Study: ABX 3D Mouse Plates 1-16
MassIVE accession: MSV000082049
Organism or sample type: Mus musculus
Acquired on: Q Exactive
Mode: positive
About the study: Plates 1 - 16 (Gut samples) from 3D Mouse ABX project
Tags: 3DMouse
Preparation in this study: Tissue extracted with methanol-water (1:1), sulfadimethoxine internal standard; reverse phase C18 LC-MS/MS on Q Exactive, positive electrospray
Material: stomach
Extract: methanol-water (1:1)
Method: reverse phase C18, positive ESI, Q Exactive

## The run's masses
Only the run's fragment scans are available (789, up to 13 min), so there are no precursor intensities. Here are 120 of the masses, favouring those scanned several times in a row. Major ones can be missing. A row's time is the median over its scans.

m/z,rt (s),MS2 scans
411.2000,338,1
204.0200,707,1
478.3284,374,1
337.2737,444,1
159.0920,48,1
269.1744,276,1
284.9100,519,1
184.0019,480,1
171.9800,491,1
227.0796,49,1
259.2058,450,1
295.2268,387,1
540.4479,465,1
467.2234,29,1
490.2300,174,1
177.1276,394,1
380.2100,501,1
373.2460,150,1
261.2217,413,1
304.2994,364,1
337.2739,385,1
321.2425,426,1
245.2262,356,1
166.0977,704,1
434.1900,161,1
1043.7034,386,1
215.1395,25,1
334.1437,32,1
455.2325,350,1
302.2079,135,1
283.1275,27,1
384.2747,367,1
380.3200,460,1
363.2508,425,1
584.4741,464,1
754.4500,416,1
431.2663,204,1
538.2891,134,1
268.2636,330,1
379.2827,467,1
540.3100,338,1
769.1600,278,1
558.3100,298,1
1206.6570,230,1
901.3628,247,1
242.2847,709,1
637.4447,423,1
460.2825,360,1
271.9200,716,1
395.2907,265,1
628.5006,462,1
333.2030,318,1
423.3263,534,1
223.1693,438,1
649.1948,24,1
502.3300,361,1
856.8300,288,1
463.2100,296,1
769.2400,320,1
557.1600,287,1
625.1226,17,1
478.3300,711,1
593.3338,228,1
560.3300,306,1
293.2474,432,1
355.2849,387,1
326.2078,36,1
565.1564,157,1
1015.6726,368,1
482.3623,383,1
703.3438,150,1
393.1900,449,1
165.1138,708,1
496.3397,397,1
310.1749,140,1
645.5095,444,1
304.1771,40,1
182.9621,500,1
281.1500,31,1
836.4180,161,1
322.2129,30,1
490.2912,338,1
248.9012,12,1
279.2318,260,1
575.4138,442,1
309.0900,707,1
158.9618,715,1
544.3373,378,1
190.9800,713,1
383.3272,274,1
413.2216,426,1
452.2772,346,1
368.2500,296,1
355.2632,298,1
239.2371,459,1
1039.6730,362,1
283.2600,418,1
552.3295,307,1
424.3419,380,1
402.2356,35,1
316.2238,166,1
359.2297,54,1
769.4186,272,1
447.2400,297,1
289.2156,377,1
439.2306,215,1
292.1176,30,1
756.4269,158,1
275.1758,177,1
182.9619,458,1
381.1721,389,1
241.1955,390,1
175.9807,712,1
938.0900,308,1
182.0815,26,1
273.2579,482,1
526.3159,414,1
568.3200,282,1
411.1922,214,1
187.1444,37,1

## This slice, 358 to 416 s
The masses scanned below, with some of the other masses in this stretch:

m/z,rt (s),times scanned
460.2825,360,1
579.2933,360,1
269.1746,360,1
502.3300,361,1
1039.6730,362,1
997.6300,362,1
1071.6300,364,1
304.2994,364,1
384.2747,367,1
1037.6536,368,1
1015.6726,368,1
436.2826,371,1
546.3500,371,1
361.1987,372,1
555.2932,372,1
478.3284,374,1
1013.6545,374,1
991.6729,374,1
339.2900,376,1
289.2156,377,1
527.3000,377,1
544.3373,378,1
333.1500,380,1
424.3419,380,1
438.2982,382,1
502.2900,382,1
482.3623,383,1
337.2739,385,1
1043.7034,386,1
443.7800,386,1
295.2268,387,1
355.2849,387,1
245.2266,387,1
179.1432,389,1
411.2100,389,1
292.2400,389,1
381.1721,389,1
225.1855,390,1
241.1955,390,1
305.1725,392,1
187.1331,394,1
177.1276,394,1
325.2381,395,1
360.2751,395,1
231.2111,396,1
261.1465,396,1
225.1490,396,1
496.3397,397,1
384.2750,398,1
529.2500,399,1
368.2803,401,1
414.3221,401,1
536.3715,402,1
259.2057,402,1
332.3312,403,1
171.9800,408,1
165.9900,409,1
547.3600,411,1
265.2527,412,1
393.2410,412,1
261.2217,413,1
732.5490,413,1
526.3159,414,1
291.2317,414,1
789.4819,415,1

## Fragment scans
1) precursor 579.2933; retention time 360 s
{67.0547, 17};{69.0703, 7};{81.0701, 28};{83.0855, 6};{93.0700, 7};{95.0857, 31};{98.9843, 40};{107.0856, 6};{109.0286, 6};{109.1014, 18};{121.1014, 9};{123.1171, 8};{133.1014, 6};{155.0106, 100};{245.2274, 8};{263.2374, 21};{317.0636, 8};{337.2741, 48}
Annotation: Tentative composition C27H48O11P+. Confidence 0.81. Likely class: Glycerophospholipids.
Peaks:
  67.0547 C5H7+
  69.0703 C5H9+
  81.0701 C6H9+
  83.0855 C6H11+
  93.0700 C7H9+
  95.0857 C7H11+
  98.9843 H4O4P+
  107.0856 C8H11+
  109.0286 C6H5O2+
  109.1014 C8H13+
  121.1014 C9H13+
  123.1171 C9H15+
  133.1014 C10H13+
  155.0106 C3H8O5P+
  245.2274 C18H29+
  263.2374 C18H31O+
  317.0636 C9H18O10P+
  337.2741 C21H37O3+

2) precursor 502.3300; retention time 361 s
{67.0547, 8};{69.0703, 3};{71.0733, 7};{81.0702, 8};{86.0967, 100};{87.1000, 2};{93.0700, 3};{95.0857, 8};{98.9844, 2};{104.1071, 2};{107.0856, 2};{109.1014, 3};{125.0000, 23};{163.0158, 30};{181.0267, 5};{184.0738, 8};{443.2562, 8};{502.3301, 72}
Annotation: Ion C26H49NO6P+, likely [M+H]+ of C26H48NO6P; structure open. Confidence 0.73.
Peaks:
  67.0547 C5H7+
  81.0702 C6H9+
  86.0967 C5H12N+
  95.0857 C7H11+
  125.0000 C2H6O4P+
  163.0158 C5H8O4P+
  181.0267 C5H10O5P+
  184.0738 C5H15NO4P+
  443.2562 C23H40O6P+ loss of C3H9N
  502.3301 C26H49NO6P+ precursor

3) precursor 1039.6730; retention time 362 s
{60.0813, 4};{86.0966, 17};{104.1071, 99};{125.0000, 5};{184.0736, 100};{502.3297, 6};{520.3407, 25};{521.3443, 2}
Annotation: Tentative composition C52H101N2O14P2+. Confidence 0.80. Likely class: Glycerophospholipids.
Peaks:
  60.0813 C3H10N+
  86.0966 C5H12N+
  104.1071 C5H14NO+
  125.0000 C2H6O4P+
  184.0736 C5H15NO4P+
  502.3297 C26H49NO6P+

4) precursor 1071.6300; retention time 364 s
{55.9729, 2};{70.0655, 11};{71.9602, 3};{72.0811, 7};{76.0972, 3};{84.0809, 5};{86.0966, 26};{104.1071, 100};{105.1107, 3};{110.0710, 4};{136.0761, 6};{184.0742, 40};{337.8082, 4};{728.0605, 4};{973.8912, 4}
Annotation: Fragments with one fitting formula: 136.0761 C8H10NO+, 104.1071 C5H14NO+, 86.0966 C5H12N+, 84.0809 C5H10N+, 72.0811 C4H10N+, 70.0655 C4H8N+. Possible markers: 104.1071 (choline). No formula scored well. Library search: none.

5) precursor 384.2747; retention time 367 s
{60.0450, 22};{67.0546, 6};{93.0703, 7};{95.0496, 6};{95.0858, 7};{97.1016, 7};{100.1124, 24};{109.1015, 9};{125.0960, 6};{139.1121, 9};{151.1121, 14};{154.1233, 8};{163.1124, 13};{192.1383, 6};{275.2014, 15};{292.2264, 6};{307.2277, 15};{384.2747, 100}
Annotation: Tentative composition C21H38NO5+. This scan alone may not settle the call. Confidence 0.82.
Peaks:
  60.0450 C2H6NO+
  67.0546 C5H7+
  93.0703 C7H9+
  95.0496 C6H7O+
  95.0858 C7H11+
  97.1016 C7H13+
  100.1124 C6H14N+
  109.1015 C8H13+
  125.0960 C8H13O+
  139.1121 C9H15O+
  151.1121 C10H15O+
  154.1233 C9H16NO+
  163.1124 C11H15O+
  192.1383 C12H18NO+
  275.2014 C18H27O2+
  292.2264 C18H30NO2+ loss of C3H8O3
  307.2277 C19H31O3+ loss of C2H7NO2
  384.2747 C21H38NO5+ precursor

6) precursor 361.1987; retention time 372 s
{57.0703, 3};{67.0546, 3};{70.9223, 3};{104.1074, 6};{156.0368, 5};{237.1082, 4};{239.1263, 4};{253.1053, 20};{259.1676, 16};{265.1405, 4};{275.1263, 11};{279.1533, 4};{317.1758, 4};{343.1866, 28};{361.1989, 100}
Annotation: Ion C19H30NaO5+, likely [M+Na]+ of C19H30O5; structure open. This scan alone may not settle the call. Confidence 0.90.
Peaks:
  57.0703 C4H9+
  67.0546 C5H7+
  239.1263 C11H20NaO4+
  253.1053 C11H18NaO5+
  259.1676 C15H24NaO2+
  265.1405 C13H22NaO4+ loss of C6H8O
  275.1263 C14H20NaO4+ loss of C5H10O
  361.1989 C19H30NaO5+ precursor

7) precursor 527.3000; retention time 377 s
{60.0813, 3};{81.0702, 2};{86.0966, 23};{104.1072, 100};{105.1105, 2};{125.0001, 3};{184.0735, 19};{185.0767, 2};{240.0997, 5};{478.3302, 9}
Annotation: Fragments with one fitting formula: 104.1072 C5H14NO+, 86.0966 C5H12N+. Possible markers: 104.1072 (choline). No formula scored well. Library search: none.

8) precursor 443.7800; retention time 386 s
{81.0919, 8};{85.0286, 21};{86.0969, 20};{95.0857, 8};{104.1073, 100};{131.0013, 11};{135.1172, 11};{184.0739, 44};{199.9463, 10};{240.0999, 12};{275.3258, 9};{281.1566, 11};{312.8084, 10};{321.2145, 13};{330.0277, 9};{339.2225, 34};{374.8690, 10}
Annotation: Fragments with one fitting formula: 135.1172 C10H15+, 104.1073 C5H14NO+, 95.0857 C7H11+, 86.0969 C5H12N+, 85.0286 C4H5O2+. Possible markers: 104.1073 (choline). No formula scored well. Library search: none.

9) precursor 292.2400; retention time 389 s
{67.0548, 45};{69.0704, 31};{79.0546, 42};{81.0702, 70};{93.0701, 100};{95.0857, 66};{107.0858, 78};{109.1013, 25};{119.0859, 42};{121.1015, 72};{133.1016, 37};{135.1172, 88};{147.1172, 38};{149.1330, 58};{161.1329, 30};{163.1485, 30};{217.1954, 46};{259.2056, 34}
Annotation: Fragments with one fitting formula: 163.1485 C12H19+, 161.1329 C12H17+, 149.1330 C11H17+, 147.1172 C11H15+, 135.1172 C10H15+, 133.1016 C10H13+, 121.1015 C9H13+, 119.0859 C9H11+, 109.1013 C8H13+, 107.0858 C8H11+, 95.0857 C7H11+, 93.0701 C7H9+, 81.0702 C6H9+, 79.0546 C6H7+, 69.0704 C5H9+, 67.0548 C5H7+. No formula scored well. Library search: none.

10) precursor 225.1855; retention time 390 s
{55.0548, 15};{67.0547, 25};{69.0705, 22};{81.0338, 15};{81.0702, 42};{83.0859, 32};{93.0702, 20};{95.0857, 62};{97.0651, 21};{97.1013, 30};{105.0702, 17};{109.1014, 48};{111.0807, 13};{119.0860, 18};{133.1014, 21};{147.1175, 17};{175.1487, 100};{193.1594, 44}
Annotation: Composition C14H25O2+; not identified further. Confidence 0.98. Likely class: Fatty Acyls.
Peaks:
  55.0548 C4H7+
  67.0547 C5H7+
  69.0705 C5H9+
  81.0338 C5H5O+
  81.0702 C6H9+
  83.0859 C6H11+
  93.0702 C7H9+
  95.0857 C7H11+
  97.0651 C6H9O+
  97.1013 C7H13+
  105.0702 C8H9+
  109.1014 C8H13+
  111.0807 C7H11O+
  119.0860 C9H11+
  147.1175 C11H15+
  175.1487 C13H19+
  193.1594 C13H21O+ loss of CH4O

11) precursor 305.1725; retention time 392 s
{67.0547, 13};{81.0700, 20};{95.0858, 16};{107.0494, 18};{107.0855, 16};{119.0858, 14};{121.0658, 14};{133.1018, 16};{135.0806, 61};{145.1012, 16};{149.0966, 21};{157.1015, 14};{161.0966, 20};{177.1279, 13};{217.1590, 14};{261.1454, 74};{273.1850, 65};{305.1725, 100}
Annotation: Tentative composition C16H26NaO4+. Confidence 0.54.
Peaks:
  67.0547 C5H7+
  81.0700 C6H9+
  95.0858 C7H11+
  107.0494 C7H7O+
  107.0855 C8H11+
  119.0858 C9H11+
  121.0658 C8H9O+
  133.1018 C10H13+
  135.0806 C9H11O+
  145.1012 C11H13+
  149.0966 C10H13O+
  157.1015 C12H13+
  161.0966 C11H13O+
  177.1279 C12H17O+
  217.1590 C15H21O+
  261.1454 C14H22NaO3+ loss of C2H4O
  305.1725 C16H26NaO4+ precursor

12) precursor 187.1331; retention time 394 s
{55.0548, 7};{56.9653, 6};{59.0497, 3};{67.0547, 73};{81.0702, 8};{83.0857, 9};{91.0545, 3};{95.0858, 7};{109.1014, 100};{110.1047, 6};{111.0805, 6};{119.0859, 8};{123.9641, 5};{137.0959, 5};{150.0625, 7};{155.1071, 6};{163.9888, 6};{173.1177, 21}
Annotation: Ion C10H19O3+, likely [M+H]+ of C10H18O3; structure open. Confidence 0.98.
Peaks:
  55.0548 C4H7+
  67.0547 C5H7+
  81.0702 C6H9+
  83.0857 C6H11+
  95.0858 C7H11+ loss of C3H8O3
  109.1014 C8H13+ loss of C2H6O3
  111.0805 C7H11O+ loss of C3H8O2
  119.0859 C9H11+
  137.0959 C9H13O+
  155.1071 C9H15O2+ loss of CH4O
  173.1177 C9H17O3+ loss of CH2
Ranked candidates for C10H18O3 [M+H]+:
  Methyl 9-oxononanoate, COC(=O)CCCCCCCC=O: 0.33
  none of these: 0.67

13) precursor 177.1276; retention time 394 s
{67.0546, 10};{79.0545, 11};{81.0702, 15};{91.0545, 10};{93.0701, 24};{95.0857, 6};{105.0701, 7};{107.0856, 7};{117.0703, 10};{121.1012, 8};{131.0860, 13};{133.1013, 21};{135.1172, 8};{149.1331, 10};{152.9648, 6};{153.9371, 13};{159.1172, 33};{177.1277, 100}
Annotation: Composition C12H17O+; not identified further. Confidence 1.00.
Peaks:
  67.0546 C5H7+
  79.0545 C6H7+ loss of C6H10O
  81.0702 C6H9+ loss of C6H8O
  91.0545 C7H7+ loss of C5H10O
  93.0701 C7H9+ loss of C5H8O
  95.0857 C7H11+ loss of C5H6O
  105.0701 C8H9+ loss of C4H8O
  107.0856 C8H11+ loss of C4H6O
  117.0703 C9H9+ loss of C3H8O
  121.1012 C9H13+ loss of C3H4O
  131.0860 C10H11+ loss of C2H6O
  133.1013 C10H13+ loss of C2H4O
  135.1172 C10H15+ loss of C2H2O
  149.1331 C11H17+ loss of CO
  159.1172 C12H15+ loss of H2O
  177.1277 C12H17O+ precursor

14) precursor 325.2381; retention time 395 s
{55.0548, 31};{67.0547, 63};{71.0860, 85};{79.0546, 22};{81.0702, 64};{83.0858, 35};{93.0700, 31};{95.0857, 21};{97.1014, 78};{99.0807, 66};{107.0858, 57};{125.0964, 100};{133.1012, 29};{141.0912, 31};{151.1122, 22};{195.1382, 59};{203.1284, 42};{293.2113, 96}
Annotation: Composition C19H33O4+; not identified further. Confidence 0.99. Likely class: Fatty Acyls.
Peaks:
  55.0548 C4H7+
  67.0547 C5H7+
  71.0860 C5H11+
  79.0546 C6H7+
  81.0702 C6H9+
  83.0858 C6H11+
  93.0700 C7H9+
  95.0857 C7H11+
  97.1014 C7H13+
  99.0807 C6H11O+
  107.0858 C8H11+
  125.0964 C8H13O+
  133.1012 C10H13+
  141.0912 C8H13O2+
  151.1122 C10H15O+
  195.1382 C12H19O2+
  203.1284 C10H19O4+
  293.2113 C18H29O3+ loss of CH4O

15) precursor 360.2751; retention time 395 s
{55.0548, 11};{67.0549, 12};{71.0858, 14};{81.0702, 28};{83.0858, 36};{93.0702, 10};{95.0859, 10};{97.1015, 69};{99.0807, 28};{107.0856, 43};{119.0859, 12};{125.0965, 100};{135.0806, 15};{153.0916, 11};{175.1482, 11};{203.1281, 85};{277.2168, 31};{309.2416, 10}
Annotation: Ion C19H38NO5+, likely [M+NH4]+ of C19H34O5; structure open. Confidence 0.88.
Peaks:
  55.0548 C4H7+
  67.0549 C5H7+
  71.0858 C5H11+
  81.0702 C6H9+
  83.0858 C6H11+
  93.0702 C7H9+
  95.0859 C7H11+
  97.1015 C7H13+
  99.0807 C6H11O+
  107.0856 C8H11+
  119.0859 C9H11+
  125.0965 C8H13O+
  135.0806 C9H11O+
  153.0916 C9H13O2+
  175.1482 C13H19+
  203.1281 C10H19O4+
  277.2168 C18H29O2+
Ranked candidates for C19H34O5 [M+NH4]+:
  10-nonanoyloxy-10-oxodecanoic acid, CCCCCCCCC(=O)OC(=O)CCCCCCCCC(=O)O: 0.08
  9-decanoyloxy-9-oxononanoic acid, CCCCCCCCCC(=O)OC(=O)CCCCCCCC(=O)O: 0.04
  none of these: 0.88

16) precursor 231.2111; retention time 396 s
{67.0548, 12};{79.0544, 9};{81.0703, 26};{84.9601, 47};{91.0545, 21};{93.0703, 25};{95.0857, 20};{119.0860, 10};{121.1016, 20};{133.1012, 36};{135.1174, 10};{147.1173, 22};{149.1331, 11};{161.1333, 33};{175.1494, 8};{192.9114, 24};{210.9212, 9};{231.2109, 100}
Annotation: Composition C17H27+; not identified further. Confidence 0.97.
Peaks:
  67.0548 C5H7+
  79.0544 C6H7+
  81.0703 C6H9+
  91.0545 C7H7+
  93.0703 C7H9+
  95.0857 C7H11+
  119.0860 C9H11+
  121.1016 C9H13+
  133.1012 C10H13+ loss of C7H14
  135.1174 C10H15+ loss of C7H12
  147.1173 C11H15+ loss of C6H12
  149.1331 C11H17+ loss of C6H10
  161.1333 C12H17+ loss of C5H10
  175.1494 C13H19+ loss of C4H8
  231.2109 C17H27+ precursor

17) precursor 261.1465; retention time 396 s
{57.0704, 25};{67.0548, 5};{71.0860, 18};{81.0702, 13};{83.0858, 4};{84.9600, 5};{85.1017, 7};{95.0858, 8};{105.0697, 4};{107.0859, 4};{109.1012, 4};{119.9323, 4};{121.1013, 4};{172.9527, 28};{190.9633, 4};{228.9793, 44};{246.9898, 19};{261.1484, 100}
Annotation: Fragments with one fitting formula: 121.1013 C9H13+, 109.1012 C8H13+, 107.0859 C8H11+, 105.0697 C8H9+, 95.0858 C7H11+, 85.1017 C6H13+, 83.0858 C6H11+, 81.0702 C6H9+, 71.0860 C5H11+, 67.0548 C5H7+, 57.0704 C4H9+. No formula scored well. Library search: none.

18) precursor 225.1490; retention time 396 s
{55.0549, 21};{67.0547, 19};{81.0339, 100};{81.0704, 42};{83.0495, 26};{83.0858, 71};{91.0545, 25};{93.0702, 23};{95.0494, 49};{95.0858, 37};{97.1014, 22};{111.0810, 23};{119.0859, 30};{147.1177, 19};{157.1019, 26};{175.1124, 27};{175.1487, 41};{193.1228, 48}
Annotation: Ion C13H21O3+, likely [M+H]+ of C13H20O3; structure open. Confidence 0.98.
Peaks:
  55.0549 C4H7+
  67.0547 C5H7+
  81.0339 C5H5O+
  81.0704 C6H9+
  83.0495 C5H7O+
  83.0858 C6H11+
  91.0545 C7H7+
  93.0702 C7H9+
  95.0494 C6H7O+
  95.0858 C7H11+
  97.1014 C7H13+
  111.0810 C7H11O+
  119.0859 C9H11+
  147.1177 C11H15+ loss of C2H6O3
  157.1019 C12H13+
  175.1124 C12H15O+
  193.1228 C12H17O2+ loss of CH4O
Ranked candidates for C13H20O3 [M+H]+:
  methyl 8-(furan-2-yl)octanoate, COC(=O)CCCCCCCc1ccco1: 0.46
  1-(furan-2-yl)-6-methoxy-6-methylheptan-3-one, COC(C)(C)CCC(=O)CCc1ccco1: 0.04
  none of these: 0.50

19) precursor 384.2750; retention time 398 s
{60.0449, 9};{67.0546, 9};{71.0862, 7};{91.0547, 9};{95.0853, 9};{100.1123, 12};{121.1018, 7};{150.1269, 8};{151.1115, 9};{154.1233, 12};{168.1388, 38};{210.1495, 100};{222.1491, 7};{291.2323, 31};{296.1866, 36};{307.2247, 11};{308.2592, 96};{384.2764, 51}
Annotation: Composition C21H38NO5+; not identified further. Confidence 0.96.
Peaks:
  60.0449 C2H6NO+
  67.0546 C5H7+
  71.0862 C5H11+
  91.0547 C7H7+
  95.0853 C7H11+
  100.1123 C6H14N+
  121.1018 C9H13+
  151.1115 C10H15O+
  154.1233 C9H16NO+
  168.1388 C10H18NO+
  210.1495 C12H20NO2+
  222.1491 C13H20NO2+
  291.2323 C19H31O2+ loss of C2H7NO3
  296.1866 C16H26NO4+ loss of C5H12O
  308.2592 C19H34NO2+ loss of C2H4O3
  384.2764 C21H38NO5+ precursor

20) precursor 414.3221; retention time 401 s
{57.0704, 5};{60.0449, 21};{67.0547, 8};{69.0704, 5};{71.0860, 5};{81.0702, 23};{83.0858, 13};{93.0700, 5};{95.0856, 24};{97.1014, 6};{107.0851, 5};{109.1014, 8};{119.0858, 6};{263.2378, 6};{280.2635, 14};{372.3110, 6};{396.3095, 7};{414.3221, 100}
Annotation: Composition C23H44NO5+; not identified further. Confidence 0.99.
Peaks:
  57.0704 C4H9+
  60.0449 C2H6NO+
  67.0547 C5H7+
  69.0704 C5H9+
  71.0860 C5H11+
  81.0702 C6H9+
  83.0858 C6H11+
  93.0700 C7H9+
  95.0856 C7H11+
  97.1014 C7H13+
  107.0851 C8H11+
  109.1014 C8H13+
  119.0858 C9H11+
  263.2378 C18H31O+
  280.2635 C18H34NO+
  372.3110 C21H42NO4+ loss of C2H2O
  396.3095 C23H42NO4+ loss of H2O
  414.3221 C23H44NO5+ precursor

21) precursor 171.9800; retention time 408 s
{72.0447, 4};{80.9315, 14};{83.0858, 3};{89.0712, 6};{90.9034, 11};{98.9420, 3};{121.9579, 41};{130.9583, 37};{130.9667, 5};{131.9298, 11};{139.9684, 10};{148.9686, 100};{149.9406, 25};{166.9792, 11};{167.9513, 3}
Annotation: Likely inorganic or metal-containing ion. Confidence 0.80.

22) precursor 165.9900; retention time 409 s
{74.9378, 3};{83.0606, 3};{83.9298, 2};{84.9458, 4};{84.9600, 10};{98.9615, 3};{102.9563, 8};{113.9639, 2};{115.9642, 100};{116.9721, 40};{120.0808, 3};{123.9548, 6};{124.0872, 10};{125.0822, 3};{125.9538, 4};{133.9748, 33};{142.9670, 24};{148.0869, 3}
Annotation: Likely inorganic or metal-containing ion. Confidence 0.80.

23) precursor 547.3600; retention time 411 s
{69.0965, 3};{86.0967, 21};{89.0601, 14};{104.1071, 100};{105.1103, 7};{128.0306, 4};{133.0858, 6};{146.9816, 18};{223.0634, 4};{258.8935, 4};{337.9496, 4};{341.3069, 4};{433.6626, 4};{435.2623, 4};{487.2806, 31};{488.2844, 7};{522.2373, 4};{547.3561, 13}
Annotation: Probably LPC 18:0, C26H54NO7P, as [M+Na]+. The selected precursor is its M+1 isotope peak. Confidence 0.76.

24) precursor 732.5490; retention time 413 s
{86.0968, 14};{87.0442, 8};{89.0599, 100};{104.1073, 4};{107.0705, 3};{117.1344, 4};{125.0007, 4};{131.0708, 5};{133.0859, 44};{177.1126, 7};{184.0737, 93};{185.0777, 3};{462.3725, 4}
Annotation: Fragments with one fitting formula: 89.0599 C4H9O2+, 87.0442 C4H7O2+, 86.0968 C5H12N+. Possible markers: 89.0599 (polyethylene glycol unit). No formula scored well. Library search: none.

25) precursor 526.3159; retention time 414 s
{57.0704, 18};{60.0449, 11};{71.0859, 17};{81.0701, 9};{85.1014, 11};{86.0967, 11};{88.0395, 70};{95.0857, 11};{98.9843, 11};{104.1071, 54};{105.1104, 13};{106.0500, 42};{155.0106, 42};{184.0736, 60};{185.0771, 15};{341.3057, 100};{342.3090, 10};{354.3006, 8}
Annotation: A weak lead: LPS 18:0, C24H48NO9P, [M+H]+. Confidence 0.92.
Peaks:
  57.0704 C4H9+
  60.0449 C2H6NO+
  71.0859 C5H11+
  81.0701 C6H9+
  85.1014 C6H13+
  86.0967 C5H12N+
  88.0395 C3H6NO2+
  95.0857 C7H11+
  98.9843 H4O4P+
  104.1071 C5H14NO+
  106.0500 C3H8NO3+
  155.0106 C3H8O5P+
  184.0736 C5H15NO4P+
  341.3057 C21H41O3+
  354.3006 C21H40NO3+

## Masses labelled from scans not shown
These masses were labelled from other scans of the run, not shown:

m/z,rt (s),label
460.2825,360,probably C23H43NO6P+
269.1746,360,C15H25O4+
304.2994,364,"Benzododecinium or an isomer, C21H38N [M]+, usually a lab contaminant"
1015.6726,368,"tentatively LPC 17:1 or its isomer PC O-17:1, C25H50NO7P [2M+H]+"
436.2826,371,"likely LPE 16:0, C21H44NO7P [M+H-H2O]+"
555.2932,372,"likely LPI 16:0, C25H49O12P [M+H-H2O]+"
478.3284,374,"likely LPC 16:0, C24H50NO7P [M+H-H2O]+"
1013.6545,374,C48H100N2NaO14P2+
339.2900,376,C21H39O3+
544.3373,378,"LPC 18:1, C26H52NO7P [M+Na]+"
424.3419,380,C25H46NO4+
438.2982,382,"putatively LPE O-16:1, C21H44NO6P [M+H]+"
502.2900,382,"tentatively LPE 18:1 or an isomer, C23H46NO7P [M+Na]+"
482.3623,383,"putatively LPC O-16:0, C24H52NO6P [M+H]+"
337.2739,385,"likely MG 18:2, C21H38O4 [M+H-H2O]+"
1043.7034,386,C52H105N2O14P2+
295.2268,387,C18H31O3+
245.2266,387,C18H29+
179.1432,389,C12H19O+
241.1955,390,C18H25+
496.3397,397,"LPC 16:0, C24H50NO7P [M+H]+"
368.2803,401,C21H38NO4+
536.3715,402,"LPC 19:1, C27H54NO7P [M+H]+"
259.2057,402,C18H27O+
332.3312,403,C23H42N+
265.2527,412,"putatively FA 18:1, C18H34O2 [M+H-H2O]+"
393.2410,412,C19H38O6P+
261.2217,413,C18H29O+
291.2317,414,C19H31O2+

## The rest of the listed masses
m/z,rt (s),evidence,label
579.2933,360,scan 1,tentatively C27H48O11P+
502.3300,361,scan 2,probably C26H48NO6P [M+H]+
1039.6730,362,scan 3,tentatively C52H101N2O14P2+
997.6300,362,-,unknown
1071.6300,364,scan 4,unknown
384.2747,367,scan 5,tentatively C21H38NO5+
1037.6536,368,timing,probably [2M+Na]+ of the molecule that gives 1015.6726 (tentatively LPC 17:1 or its isomer PC O-17:1)
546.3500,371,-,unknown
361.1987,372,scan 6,probably C19H30O5 [M+Na]+
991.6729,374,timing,probably [2M+H]+ of the molecule that gives 478.3284 (likely LPC 16:0)
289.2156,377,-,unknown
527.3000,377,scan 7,unknown
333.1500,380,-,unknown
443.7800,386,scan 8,unknown
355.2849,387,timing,probably [M+H]+ of the molecule that gives 337.2739 (likely MG 18:2)
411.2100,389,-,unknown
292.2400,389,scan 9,unknown
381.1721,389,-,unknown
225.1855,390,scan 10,C14H25O2+
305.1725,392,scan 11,tentatively C16H26NaO4+
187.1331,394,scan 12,probably C10H18O3 [M+H]+
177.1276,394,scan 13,C12H17O+
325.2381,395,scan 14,C19H33O4+
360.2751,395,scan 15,probably C19H34O5 [M+NH4]+
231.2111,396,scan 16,C17H27+
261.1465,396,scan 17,unknown
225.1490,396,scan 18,probably C13H20O3 [M+H]+
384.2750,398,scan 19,C21H38NO5+
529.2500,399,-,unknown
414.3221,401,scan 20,C23H44NO5+
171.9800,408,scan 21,probably an inorganic or metal-containing ion
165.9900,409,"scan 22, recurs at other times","probably an inorganic or metal-containing ion (perhaps background, or a peak's tail)"
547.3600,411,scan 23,perhaps an isotope peak of C26H54NNaO7P+
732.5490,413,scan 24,unknown
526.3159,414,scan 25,"tentatively LPS 18:0, C24H48NO9P [M+H]+"
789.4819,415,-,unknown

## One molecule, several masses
- At 368 s, 2 masses probably come from one molecule, tentatively LPC 17:1 or its isomer PC O-17:1 (C25H50NO7P): 1015.6726 [2M+H]+ and 1037.6536 [2M+Na]+.
- At 374 s, 2 masses probably come from one molecule, likely LPC 16:0 (C24H50NO7P): 478.3284 [M+H-H2O]+ and 991.6729 [2M+H]+.
- At 385 s, 2 masses probably come from one molecule, likely MG 18:2 (C21H38O4): 337.2739 [M+H-H2O]+ and 355.2849 [M+H]+.